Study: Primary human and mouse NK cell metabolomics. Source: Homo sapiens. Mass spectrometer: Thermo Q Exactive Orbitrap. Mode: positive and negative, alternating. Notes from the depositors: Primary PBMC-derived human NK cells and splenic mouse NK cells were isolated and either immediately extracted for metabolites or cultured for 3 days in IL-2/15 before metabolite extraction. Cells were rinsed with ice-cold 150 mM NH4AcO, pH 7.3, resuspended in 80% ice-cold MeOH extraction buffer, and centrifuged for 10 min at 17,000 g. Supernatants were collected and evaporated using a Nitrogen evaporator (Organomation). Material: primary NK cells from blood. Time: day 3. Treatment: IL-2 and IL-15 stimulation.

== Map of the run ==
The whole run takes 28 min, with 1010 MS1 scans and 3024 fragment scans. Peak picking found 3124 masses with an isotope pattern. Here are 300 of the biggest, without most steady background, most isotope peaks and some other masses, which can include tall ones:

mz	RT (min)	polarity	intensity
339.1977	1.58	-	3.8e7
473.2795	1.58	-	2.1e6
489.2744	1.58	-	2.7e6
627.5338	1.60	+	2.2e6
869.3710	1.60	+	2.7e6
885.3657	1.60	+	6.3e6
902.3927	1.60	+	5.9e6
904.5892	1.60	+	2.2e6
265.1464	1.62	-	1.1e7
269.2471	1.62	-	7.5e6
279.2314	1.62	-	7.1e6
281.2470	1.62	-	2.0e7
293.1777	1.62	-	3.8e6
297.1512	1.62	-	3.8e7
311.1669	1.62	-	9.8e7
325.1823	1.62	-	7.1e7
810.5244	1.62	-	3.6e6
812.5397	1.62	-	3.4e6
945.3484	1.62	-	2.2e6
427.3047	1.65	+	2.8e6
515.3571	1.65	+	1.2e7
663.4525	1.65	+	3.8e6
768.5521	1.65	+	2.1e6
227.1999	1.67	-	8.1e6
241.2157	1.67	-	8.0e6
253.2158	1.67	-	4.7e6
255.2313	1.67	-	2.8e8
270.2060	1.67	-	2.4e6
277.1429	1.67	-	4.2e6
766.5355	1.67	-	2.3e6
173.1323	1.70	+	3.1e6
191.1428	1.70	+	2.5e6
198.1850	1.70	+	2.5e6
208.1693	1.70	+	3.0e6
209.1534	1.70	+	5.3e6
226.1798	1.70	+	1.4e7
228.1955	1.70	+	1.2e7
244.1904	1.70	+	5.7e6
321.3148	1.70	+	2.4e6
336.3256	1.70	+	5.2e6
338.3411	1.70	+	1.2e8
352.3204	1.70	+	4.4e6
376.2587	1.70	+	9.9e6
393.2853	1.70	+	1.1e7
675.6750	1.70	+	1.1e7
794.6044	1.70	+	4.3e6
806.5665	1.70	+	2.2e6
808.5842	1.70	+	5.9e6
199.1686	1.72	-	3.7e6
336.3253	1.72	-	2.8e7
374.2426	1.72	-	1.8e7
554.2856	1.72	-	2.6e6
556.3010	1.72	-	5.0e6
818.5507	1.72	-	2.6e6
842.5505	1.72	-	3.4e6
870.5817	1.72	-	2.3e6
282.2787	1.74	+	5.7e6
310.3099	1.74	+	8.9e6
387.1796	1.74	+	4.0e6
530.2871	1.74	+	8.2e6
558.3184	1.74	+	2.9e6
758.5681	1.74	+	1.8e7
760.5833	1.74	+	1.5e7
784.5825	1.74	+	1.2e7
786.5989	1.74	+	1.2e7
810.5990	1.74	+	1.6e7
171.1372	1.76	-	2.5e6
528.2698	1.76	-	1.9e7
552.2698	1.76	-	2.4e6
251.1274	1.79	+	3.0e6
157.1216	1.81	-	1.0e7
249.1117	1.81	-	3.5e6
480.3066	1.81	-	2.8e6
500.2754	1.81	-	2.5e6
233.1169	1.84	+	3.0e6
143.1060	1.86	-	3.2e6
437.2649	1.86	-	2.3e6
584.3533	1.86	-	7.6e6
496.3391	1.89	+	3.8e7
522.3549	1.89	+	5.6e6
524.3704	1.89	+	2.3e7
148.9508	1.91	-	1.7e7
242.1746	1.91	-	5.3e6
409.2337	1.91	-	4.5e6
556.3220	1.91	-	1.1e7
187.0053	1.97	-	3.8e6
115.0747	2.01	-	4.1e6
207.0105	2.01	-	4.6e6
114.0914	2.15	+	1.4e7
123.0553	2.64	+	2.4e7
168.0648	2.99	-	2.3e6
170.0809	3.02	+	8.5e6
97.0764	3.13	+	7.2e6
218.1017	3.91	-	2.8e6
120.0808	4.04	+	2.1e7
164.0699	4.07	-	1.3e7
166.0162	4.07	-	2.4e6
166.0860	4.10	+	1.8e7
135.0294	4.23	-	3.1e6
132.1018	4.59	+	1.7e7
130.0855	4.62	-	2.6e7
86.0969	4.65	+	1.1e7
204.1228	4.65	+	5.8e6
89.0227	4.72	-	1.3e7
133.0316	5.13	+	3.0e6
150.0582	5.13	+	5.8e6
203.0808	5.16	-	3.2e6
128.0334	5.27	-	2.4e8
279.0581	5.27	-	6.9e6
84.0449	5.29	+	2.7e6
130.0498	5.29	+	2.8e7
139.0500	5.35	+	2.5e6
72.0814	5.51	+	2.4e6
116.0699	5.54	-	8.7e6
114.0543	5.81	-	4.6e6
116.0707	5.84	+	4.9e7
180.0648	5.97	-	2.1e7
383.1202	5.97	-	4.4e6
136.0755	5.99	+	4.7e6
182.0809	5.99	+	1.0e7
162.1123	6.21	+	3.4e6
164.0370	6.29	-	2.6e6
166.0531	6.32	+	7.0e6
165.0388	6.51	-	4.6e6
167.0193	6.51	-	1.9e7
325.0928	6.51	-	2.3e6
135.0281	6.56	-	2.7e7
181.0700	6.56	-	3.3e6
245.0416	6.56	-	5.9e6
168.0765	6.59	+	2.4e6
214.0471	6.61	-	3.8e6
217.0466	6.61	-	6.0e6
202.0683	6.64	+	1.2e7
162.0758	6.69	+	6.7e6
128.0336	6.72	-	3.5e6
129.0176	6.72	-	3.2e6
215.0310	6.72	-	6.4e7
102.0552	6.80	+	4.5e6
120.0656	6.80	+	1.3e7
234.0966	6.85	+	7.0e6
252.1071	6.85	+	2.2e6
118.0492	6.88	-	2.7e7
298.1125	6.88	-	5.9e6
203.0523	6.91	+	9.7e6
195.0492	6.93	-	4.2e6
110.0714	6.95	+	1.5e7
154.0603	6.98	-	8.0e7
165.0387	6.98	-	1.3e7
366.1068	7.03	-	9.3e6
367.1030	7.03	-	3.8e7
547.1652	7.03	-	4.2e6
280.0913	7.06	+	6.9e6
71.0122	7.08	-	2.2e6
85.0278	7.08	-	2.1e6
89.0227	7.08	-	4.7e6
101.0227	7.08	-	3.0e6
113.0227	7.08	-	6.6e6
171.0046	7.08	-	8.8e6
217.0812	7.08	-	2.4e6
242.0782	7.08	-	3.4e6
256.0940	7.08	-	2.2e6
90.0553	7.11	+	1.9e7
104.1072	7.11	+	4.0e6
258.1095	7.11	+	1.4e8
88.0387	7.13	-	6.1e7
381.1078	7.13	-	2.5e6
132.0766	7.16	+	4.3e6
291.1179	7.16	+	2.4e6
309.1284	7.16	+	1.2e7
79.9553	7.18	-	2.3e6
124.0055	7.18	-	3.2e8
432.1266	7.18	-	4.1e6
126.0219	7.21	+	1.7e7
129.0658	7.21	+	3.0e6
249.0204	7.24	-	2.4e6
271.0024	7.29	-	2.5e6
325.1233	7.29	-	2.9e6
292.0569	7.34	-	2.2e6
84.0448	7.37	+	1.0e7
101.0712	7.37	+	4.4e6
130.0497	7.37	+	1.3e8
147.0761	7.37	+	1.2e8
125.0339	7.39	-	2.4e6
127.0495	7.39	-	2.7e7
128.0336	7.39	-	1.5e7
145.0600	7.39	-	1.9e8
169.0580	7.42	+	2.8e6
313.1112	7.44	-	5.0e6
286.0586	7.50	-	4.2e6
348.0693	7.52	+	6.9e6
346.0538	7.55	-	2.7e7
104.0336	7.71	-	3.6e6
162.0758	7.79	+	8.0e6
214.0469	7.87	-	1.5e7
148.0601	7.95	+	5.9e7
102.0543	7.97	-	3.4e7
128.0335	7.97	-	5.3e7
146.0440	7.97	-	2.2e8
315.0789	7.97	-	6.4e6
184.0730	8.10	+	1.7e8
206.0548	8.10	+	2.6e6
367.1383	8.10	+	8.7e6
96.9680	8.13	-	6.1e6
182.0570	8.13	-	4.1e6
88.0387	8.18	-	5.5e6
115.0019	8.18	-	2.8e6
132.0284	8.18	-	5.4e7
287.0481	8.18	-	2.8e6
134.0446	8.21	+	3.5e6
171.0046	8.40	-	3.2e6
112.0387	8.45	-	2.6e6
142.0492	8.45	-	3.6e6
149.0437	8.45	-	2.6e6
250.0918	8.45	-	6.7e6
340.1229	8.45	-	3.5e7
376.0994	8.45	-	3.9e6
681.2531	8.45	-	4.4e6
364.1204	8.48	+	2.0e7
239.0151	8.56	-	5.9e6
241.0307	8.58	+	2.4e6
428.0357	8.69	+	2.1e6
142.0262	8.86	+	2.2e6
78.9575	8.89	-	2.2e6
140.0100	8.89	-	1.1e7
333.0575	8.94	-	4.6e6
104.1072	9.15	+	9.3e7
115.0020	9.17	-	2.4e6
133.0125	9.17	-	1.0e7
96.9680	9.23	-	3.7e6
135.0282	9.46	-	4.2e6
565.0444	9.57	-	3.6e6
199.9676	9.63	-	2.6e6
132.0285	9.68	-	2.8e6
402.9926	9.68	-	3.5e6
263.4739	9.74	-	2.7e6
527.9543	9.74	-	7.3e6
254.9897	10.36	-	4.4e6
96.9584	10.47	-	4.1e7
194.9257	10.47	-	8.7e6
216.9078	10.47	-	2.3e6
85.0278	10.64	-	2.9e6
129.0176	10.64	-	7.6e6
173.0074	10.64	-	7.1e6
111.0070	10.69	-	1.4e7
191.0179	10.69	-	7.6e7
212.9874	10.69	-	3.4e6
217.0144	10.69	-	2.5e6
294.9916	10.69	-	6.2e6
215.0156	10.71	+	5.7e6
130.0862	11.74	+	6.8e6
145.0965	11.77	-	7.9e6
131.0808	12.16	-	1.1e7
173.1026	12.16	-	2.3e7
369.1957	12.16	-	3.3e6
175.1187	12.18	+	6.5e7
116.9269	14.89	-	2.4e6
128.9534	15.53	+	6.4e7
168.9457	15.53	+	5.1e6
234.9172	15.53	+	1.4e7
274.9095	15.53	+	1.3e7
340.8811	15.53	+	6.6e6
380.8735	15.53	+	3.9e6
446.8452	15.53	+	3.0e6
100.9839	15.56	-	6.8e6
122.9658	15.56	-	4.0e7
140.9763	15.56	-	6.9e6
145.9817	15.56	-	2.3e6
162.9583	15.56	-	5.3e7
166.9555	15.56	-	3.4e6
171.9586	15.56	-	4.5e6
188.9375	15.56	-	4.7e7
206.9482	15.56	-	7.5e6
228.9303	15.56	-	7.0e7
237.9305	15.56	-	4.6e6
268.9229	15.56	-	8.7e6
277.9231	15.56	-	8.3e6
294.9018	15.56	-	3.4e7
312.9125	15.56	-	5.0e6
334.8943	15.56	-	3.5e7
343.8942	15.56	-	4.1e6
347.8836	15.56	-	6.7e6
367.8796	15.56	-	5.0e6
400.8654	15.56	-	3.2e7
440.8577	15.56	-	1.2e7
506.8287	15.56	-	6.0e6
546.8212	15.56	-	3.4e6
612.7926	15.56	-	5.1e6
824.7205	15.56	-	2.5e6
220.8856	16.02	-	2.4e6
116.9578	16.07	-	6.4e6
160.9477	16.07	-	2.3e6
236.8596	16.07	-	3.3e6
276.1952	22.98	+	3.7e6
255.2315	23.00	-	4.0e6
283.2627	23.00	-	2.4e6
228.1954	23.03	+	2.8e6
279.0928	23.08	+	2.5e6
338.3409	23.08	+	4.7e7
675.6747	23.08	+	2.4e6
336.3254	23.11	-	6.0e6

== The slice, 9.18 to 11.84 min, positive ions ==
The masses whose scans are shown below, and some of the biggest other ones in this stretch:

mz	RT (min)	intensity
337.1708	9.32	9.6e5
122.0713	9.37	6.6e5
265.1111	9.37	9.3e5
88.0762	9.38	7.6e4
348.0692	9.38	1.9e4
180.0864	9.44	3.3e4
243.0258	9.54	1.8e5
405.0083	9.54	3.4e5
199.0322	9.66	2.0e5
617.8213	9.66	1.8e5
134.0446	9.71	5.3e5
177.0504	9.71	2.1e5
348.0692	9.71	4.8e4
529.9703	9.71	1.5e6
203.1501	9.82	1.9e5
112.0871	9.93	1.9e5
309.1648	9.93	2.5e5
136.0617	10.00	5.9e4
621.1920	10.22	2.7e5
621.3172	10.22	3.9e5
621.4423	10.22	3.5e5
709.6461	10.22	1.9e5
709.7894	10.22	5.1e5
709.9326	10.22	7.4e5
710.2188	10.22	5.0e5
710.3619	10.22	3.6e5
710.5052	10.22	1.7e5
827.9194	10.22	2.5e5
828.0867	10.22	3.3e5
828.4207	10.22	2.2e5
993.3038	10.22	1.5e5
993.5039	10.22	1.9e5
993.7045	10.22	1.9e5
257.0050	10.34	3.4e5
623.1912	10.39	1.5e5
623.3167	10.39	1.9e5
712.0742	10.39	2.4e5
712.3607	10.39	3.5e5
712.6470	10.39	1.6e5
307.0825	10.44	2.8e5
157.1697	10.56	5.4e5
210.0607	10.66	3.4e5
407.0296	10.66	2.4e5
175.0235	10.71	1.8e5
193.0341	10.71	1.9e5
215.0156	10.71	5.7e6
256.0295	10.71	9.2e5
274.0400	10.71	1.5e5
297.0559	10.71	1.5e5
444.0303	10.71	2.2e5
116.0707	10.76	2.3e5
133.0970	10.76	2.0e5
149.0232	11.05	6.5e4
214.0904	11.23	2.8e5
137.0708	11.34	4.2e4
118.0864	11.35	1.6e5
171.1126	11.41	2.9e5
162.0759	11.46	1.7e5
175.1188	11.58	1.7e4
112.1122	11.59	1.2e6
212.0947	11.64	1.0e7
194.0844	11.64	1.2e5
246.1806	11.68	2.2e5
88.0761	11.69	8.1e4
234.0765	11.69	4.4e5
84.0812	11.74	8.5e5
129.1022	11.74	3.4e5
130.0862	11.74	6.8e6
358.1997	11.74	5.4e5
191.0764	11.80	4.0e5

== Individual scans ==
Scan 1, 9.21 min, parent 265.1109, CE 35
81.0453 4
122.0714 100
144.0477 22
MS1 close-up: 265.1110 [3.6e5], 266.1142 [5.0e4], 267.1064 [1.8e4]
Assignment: Ion formula C12H17N4OS+; adduct and structure open. Confidence 1.00. Likely class: Diazines.
Annotated peaks:
- 81.0453 = C4H5N2+
- 122.0714 = C6H8N3+
- 144.0477 = C6H10NOS+

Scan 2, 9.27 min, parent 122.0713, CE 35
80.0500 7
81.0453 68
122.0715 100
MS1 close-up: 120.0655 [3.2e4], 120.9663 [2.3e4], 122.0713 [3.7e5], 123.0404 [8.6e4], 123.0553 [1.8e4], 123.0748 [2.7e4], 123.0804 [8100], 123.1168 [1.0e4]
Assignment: Comes out with scan 1, whose fragments include this mass, so it may be a piece formed before the scan. Going by this scan only: Ion formula C6H8N3+; adduct and structure open. Confidence 1.00.
Annotated peaks:
- 80.0500 = C5H6N+
- 81.0453 = C4H5N2+
- 122.0715 = precursor

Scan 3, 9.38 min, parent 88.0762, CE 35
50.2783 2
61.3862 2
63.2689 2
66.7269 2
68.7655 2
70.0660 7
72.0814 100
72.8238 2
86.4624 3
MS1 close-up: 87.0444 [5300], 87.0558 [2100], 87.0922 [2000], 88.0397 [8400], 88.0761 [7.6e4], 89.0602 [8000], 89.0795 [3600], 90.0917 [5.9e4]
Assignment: Ion formula C4H10NO+; adduct and structure open.

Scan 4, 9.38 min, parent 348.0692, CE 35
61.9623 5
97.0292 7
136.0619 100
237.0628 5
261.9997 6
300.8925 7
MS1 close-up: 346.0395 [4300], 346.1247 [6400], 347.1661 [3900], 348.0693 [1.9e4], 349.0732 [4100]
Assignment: Tentatively adenosine 5'-monophosphate, Nc1ncnc2c1ncn2C1OC(COP(=O)(O)O)C(O)C1O (C10H14N5O7P, [M+H]+). Confidence 0.55.
Chance of each structure for C10H14N5O7P [M+H]+:
- 0.55 adenosine 5'-monophosphate, Nc1ncnc2c1ncn2C1OC(COP(=O)(O)O)C(O)C1O
- 0.07 2'-Adenylic acid, Nc1ncnc2c1ncn2C1OC(CO)C(O)C1OP(=O)(O)O
- 0.03 N=c1ncn(C2OC(COP(=O)(O)O)C(O)C2O)c2nc[nH]c12
- 0.35 none of these
Annotated peaks:
- 97.0292 = C5H5O2+

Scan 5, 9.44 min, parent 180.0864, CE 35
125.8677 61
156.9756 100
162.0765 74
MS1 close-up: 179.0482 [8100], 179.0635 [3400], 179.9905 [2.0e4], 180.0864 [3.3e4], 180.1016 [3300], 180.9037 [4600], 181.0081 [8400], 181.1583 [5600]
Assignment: Best ion formula, uncertain: C6H14NO5+.

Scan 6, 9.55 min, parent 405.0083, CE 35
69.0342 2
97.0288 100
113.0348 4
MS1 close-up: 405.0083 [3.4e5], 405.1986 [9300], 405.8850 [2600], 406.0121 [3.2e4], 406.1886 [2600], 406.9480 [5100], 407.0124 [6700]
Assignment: Uridine 5'-diphosphate, O=c1ccn(C2OC(COP(=O)(O)OP(=O)(O)O)C(O)C2O)c(=O)[nH]1 or a close isomer (C9H14N2O12P2, [M+H]+). Confidence 0.96.
Annotated peaks:
- 97.0288 = C5H5O2+

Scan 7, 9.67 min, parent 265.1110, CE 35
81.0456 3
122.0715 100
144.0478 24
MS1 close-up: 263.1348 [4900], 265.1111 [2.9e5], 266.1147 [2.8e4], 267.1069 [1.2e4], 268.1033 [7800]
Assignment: Ion formula C12H17N4OS+; adduct and structure open. Confidence 1.00.
Annotated peaks:
- 122.0715 = C6H8N3+
- 144.0478 = C6H10NOS+

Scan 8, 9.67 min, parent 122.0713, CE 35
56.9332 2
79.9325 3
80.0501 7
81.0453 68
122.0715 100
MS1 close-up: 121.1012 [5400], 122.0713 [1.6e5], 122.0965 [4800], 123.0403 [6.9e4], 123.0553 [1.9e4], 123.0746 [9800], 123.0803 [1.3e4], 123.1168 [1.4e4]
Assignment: This mass peaks at the same time as that of scan 1, whose fragments include this mass, so it may be a piece formed before the scan. Without that clue: Ion formula C6H8N3+; adduct and structure open. Confidence 1.00.
Annotated peaks:
- 80.0501 = C5H6N+
- 81.0453 = C4H5N2+
- 122.0715 = precursor

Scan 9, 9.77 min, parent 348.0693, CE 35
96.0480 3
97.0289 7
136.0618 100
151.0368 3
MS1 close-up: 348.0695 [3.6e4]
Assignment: C10H15N5O7P+; most likely C10H14N5O7P as [M+H]+. No structure assigned. Confidence 0.77.
Chance of each structure for C10H14N5O7P [M+H]+:
- 0.44 adenosine 5'-monophosphate, Nc1ncnc2c1ncn2C1OC(COP(=O)(O)O)C(O)C1O
- 0.09 2'-Adenylic acid, Nc1ncnc2c1ncn2C1OC(CO)C(O)C1OP(=O)(O)O
- 0.04 Alpha-adenosine monophosphate, Nc1ncnc2ncn(C3OC(COP(=O)(O)O)C(O)C3O)c12
- 0.43 none of these
Annotated peaks:
- 97.0289 = C5H5O2+

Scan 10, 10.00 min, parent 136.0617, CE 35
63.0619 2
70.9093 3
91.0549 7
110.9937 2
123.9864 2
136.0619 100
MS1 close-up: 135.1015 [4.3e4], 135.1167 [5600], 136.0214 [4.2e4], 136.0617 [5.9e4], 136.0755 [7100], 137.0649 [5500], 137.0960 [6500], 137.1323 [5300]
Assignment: Best ion formula, uncertain: C5H6N5+.

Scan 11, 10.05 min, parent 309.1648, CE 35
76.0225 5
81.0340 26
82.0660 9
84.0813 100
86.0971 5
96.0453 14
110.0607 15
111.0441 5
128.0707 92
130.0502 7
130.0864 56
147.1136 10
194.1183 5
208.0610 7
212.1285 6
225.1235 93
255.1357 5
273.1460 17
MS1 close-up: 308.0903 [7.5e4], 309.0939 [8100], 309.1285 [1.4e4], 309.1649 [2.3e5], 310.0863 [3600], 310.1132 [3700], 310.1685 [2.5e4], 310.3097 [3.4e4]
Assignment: Formula C12H24N2O7, ion [M+H]+. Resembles fructosyl-lysine (C(NCCCCC(N)C(=O)O)C(=O)C(O)C(O)C(O)CO) but not peak for peak; possibly an isomer.
Annotated peaks:
- 81.0340 = C5H5O+
- 82.0660 = C5H8N+
- 84.0813 = C5H10N+
- 86.0971 = C5H12N+
- 96.0453 = C5H6NO+
- 110.0607 = C6H8NO+
- 111.0441 = C6H7O2+
- 128.0707 = C6H10NO2+
- 130.0864 = C6H12NO2+
- 147.1136 = C6H15N2O2+
- 194.1183 = C11H16NO2+
- 212.1285 = C11H18NO3+
- 225.1235 = C11H17N2O3+
- 255.1357 = C12H19N2O4+
- 273.1460 = C12H21N2O5+

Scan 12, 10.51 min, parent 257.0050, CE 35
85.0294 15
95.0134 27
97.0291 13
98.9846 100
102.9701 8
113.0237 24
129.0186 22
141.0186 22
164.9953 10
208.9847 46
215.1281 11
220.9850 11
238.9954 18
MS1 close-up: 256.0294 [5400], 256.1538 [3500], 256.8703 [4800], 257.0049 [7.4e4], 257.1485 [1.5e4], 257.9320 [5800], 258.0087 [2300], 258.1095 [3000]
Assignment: C6H10O9P+; most likely C6H9O9P as [M+H]+. No structure assigned. Confidence 0.82.
Chance of each structure:
- 0.46 Ascorbic acid 2-phosphate, O=C1OC(C(O)CO)C(O)=C1OP(=O)(O)O as [M+H]+
- 0.09 O=C1OC(C(O)CO)C(OP(=O)(O)O)=C1O as [M+H]+
- 0.04 4,5,6-trihydroxy-2-oxo-3-phosphonooxyhexanoic acid, O=C(O)C(=O)C(OP(=O)(O)O)C(O)C(O)CO as [M+H-H2O]+
- 0.41 none of these
Annotated peaks:
- 85.0294 = C4H5O2+
- 95.0134 = C5H3O2+
- 97.0291 = C5H5O2+
- 98.9846 = H4O4P+
- 113.0237 = C5H5O3+
- 129.0186 = C5H5O4+
- 141.0186 = C6H5O4+
- 164.9953 = C4H6O5P+
- 208.9847 = C5H6O7P+
- 220.9850 = C6H6O7P+
- 238.9954 = C6H8O8P+

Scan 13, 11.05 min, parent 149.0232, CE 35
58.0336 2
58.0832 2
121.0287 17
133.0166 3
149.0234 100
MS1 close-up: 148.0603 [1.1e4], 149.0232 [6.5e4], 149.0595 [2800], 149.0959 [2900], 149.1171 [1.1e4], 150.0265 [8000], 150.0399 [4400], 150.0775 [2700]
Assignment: Ion formula C8H5O3+; adduct and structure open. Confidence 0.92.
Annotated peaks:
- 121.0287 = C7H5O2+
- 149.0234 = precursor

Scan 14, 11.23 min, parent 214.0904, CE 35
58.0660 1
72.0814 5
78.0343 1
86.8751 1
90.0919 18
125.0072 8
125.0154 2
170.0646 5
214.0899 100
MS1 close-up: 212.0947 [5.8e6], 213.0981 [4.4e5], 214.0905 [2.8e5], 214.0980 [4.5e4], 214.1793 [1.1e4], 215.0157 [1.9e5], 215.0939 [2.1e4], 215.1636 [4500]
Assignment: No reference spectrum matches. Ranked ion formulas (unconfirmed): C10H16NO2S+, score 0.16. Low-mass fragments fit 90.0919 C4H12NO+, 72.0814 C4H10N+, 58.0660 C3H8N+.

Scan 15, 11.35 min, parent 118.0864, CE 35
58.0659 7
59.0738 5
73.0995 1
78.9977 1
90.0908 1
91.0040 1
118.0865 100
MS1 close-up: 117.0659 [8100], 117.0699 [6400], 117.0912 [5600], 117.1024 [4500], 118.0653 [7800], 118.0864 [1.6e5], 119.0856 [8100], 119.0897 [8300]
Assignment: Ion formula C5H12NO2+; adduct and structure open. Confidence 0.99.
Annotated peaks:
- 58.0659 = C3H8N+
- 90.0908 = C4H12NO+
- 118.0865 = precursor

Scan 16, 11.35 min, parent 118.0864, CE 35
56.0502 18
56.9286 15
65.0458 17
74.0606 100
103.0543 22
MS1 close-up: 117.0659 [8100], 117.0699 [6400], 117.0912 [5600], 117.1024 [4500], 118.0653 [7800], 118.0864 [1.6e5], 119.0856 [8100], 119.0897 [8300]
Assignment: Ion formula C5H12NO2+; adduct and structure open. Confidence 0.96.
Annotated peaks:
- 56.0502 = C3H6N+
- 74.0606 = C3H8NO+

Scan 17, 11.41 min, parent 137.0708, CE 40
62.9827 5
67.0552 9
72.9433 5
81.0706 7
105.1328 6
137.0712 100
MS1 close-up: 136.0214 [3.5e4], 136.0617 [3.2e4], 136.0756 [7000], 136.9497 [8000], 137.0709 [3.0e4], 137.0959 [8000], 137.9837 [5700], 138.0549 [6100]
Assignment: Best ion formula, uncertain: C7H9N2O+. Confidence 0.84.
Annotated peaks:
- 67.0552 = C5H7+
- 81.0706 = C6H9+
- 137.0712 = precursor

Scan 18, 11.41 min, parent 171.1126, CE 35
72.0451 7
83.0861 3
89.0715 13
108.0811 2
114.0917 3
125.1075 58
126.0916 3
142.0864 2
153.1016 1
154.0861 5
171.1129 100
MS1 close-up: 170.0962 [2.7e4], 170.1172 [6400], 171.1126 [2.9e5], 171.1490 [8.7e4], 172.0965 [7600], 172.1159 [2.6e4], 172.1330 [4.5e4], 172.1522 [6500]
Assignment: Ion formula C8H15N2O2+; adduct and structure open. Confidence 0.99.
Annotated peaks:
- 72.0451 = C3H6NO+
- 83.0861 = C6H11+
- 89.0715 = C3H9N2O+
- 114.0917 = C6H12NO+
- 125.1075 = C7H13N2+
- 126.0916 = C7H12NO+
- 154.0861 = C8H12NO2+
- 171.1129 = precursor

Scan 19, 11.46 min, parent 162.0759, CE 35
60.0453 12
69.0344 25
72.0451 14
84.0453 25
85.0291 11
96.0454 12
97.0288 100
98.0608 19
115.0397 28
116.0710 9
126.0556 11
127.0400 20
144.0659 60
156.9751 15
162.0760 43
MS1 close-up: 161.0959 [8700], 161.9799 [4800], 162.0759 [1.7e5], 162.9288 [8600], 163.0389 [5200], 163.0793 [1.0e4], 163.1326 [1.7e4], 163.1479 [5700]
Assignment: Ion formula C6H12NO4+; adduct and structure open. Confidence 1.00.
Annotated peaks:
- 60.0453 = C2H6NO+
- 69.0344 = C4H5O+
- 72.0451 = C3H6NO+
- 84.0453 = C4H6NO+
- 85.0291 = C4H5O2+
- 96.0454 = C5H6NO+
- 97.0288 = C5H5O2+
- 98.0608 = C5H8NO+
- 115.0397 = C5H7O3+
- 116.0710 = C5H10NO2+
- 126.0556 = C6H8NO2+
- 127.0400 = C6H7O3+
- 144.0659 = C6H10NO3+
- 162.0760 = precursor

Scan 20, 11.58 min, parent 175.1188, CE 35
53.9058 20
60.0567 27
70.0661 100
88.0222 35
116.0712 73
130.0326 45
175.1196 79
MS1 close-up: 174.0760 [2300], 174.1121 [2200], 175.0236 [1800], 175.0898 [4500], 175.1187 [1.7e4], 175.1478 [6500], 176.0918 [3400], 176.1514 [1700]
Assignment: [M+H]+ of C6H14N4O2; a weak lead is Arginine, NC(N)=NCCCC(N)C(=O)O or something close to it. Confidence 0.51.
Chance of each structure for C6H14N4O2 [M+H]+:
- 0.38 Arginine, NC(N)=NCCCC(N)C(=O)O
- 0.62 none of these
Annotated peaks:
- 70.0661 = C4H8N+
- 116.0712 = C5H10NO2+
- 175.1196 = precursor

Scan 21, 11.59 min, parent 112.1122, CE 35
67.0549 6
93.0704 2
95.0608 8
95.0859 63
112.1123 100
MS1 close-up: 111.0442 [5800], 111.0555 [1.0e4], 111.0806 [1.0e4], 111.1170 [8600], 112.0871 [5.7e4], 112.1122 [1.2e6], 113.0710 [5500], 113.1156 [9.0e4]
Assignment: Ion formula C7H14N+; adduct and structure open. Confidence 1.00.
Annotated peaks:
- 67.0549 = C5H7+
- 95.0859 = C7H11+
- 112.1123 = precursor

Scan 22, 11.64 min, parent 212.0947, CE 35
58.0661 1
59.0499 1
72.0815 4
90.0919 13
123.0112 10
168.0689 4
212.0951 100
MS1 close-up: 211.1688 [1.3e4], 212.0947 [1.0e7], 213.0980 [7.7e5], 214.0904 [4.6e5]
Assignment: Ion formula C7H18NO4S+; adduct and structure open. Confidence 1.00.
Annotated peaks:
- 58.0661 = C3H8N+
- 59.0499 = C3H7O+
- 72.0815 = C4H10N+
- 90.0919 = C4H12NO+
- 123.0112 = C3H7O3S+
- 168.0689 = C5H14NO3S+
- 212.0951 = precursor

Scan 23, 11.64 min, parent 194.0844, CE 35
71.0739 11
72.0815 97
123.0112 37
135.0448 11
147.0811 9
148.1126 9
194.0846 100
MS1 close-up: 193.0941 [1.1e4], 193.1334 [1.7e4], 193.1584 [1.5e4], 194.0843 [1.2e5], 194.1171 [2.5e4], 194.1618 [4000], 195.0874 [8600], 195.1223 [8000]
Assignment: [M+H-H2O]+ of C7H17NO4S; a weak lead is 3-[2-hydroxypropyl(methyl)amino]propane-1-sulfonic acid, CC(O)CN(C)CCCS(=O)(=O)O or something close to it. Confidence 0.50.
Chance of each structure for C7H17NO4S [M+H-H2O]+:
- 0.27 3-[2-hydroxypropyl(methyl)amino]propane-1-sulfonic acid, CC(O)CN(C)CCCS(=O)(=O)O
- 0.03 C[N+](C)(CCO)CCCS(=O)(=O)[O-]
- 0.70 none of these
Annotated peaks:
- 72.0815 = C4H10N+
- 123.0112 = C3H7O3S+
- 194.0846 = precursor

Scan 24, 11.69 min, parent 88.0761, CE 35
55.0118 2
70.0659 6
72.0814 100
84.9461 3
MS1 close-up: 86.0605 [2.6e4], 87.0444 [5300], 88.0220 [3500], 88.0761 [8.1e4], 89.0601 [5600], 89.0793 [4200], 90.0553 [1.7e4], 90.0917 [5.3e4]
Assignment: Ion formula C4H10NO+; adduct and structure open. A better scan would help confirm this.

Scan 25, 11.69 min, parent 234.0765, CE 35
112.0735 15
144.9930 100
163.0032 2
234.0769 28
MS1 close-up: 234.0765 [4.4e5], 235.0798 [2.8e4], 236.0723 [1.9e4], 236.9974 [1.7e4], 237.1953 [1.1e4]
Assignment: C7H17NNaO4S+; most likely C7H17NO4S as [M+Na]+. No structure assigned. Confidence 0.88. Likely class: Organic sulfonic acids and derivatives.
Chance of each structure for C7H17NO4S [M+Na]+:
- 0.33 C[N+](C)(CCO)CCCS(=O)(=O)[O-]
- 0.67 none of these
Annotated peaks:
- 112.0735 = C4H11NNaO+
- 144.9930 = C3H6NaO3S+
- 234.0769 = precursor

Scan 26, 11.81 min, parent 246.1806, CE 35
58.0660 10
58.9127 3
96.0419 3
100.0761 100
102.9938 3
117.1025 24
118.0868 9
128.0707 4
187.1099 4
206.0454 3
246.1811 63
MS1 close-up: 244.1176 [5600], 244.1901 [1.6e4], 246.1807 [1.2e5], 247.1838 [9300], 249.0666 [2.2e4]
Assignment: Ion formula C11H24N3O3+; adduct and structure open. Confidence 1.00. Likely class: Carboxylic acids and derivatives.
Chance of each structure for C11H24N3O3 [M]+:
- 0.22 C[N+](C)(C)CC(=O)NCCCCC(N)C(=O)O
- 0.12 C[N+](C)(C)CC(=O)NC(CCCCN)C(=O)O (in silico)
- 0.66 none of these
Annotated peaks:
- 58.0660 = C3H8N+
- 100.0761 = C5H10NO+
- 117.1025 = C5H13N2O+
- 118.0868 = C5H12NO2+
- 187.1099 = C8H15N2O3+
- 246.1811 = precursor

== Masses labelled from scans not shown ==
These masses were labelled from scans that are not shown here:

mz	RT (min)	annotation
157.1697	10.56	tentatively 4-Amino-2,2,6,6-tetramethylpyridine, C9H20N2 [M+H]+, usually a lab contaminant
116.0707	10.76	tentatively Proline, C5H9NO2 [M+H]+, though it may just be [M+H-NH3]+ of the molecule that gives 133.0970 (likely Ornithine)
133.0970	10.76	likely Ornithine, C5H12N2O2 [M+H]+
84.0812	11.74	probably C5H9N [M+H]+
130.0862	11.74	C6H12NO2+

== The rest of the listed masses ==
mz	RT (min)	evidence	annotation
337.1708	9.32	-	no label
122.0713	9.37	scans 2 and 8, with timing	C6H8N3+, probably an in-source fragment of the molecule that gives 265.1111 (C12H17N4OS+)
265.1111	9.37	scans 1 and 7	C12H17N4OS+
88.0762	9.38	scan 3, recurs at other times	probably C4H10NO+ (perhaps background, or a peak's tail)
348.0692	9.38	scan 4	tentatively adenosine 5'-monophosphate, C10H14N5O7P [M+H]+
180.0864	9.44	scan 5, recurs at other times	tentatively C6H14NO5+ (perhaps background, or a peak's tail)
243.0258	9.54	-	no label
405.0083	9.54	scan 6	Uridine 5'-diphosphate or an isomer, C9H14N2O12P2 [M+H]+
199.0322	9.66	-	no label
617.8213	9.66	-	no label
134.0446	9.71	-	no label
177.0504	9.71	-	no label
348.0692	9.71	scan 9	probably C10H14N5O7P [M+H]+
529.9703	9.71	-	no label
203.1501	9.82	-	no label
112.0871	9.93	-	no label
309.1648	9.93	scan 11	tentatively fructosyl-lysine or an isomer, C12H24N2O7 [M+H]+
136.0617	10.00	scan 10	tentatively C5H6N5+
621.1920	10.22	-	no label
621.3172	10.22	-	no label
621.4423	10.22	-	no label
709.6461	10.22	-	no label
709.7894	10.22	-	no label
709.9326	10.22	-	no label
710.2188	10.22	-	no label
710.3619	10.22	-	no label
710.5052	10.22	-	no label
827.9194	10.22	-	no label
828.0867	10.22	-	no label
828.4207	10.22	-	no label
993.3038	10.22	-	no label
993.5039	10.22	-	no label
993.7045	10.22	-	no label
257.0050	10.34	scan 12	probably C6H9O9P [M+H]+
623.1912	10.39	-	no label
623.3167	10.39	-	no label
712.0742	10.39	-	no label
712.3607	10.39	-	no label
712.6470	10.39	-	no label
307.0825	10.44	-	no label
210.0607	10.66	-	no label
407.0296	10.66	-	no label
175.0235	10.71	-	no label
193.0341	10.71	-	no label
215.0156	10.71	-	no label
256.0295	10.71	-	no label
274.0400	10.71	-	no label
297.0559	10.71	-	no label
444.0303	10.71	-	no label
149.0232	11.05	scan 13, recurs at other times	C8H5O3+ (perhaps background, or a peak's tail)
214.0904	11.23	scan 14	no label
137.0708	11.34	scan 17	tentatively C7H9N2O+
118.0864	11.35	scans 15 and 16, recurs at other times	C5H12NO2+ (perhaps background, or a peak's tail)
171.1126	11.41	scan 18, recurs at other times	C8H15N2O2+ (perhaps background, or a peak's tail)
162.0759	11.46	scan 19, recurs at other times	C6H12NO4+ (perhaps background, or a peak's tail)
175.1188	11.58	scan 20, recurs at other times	tentatively Arginine or an isomer, C6H14N4O2 [M+H]+ (perhaps background, or a peak's tail)
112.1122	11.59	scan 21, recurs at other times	C7H14N+ (perhaps background, or a peak's tail)
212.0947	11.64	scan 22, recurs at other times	C7H18NO4S+ (perhaps background, or a peak's tail)
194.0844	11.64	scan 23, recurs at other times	tentatively 3-[2-hydroxypropyl(methyl)amino]propane-1-sulfonic acid or an isomer, C7H17NO4S [M+H-H2O]+, usually a lab contaminant (perhaps background, or a peak's tail)
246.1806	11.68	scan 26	C11H24N3O3+
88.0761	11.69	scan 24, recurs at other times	probably C4H10NO+ (perhaps background, or a peak's tail)
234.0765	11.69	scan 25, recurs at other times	probably C7H17NO4S [M+Na]+ (perhaps background, or a peak's tail)
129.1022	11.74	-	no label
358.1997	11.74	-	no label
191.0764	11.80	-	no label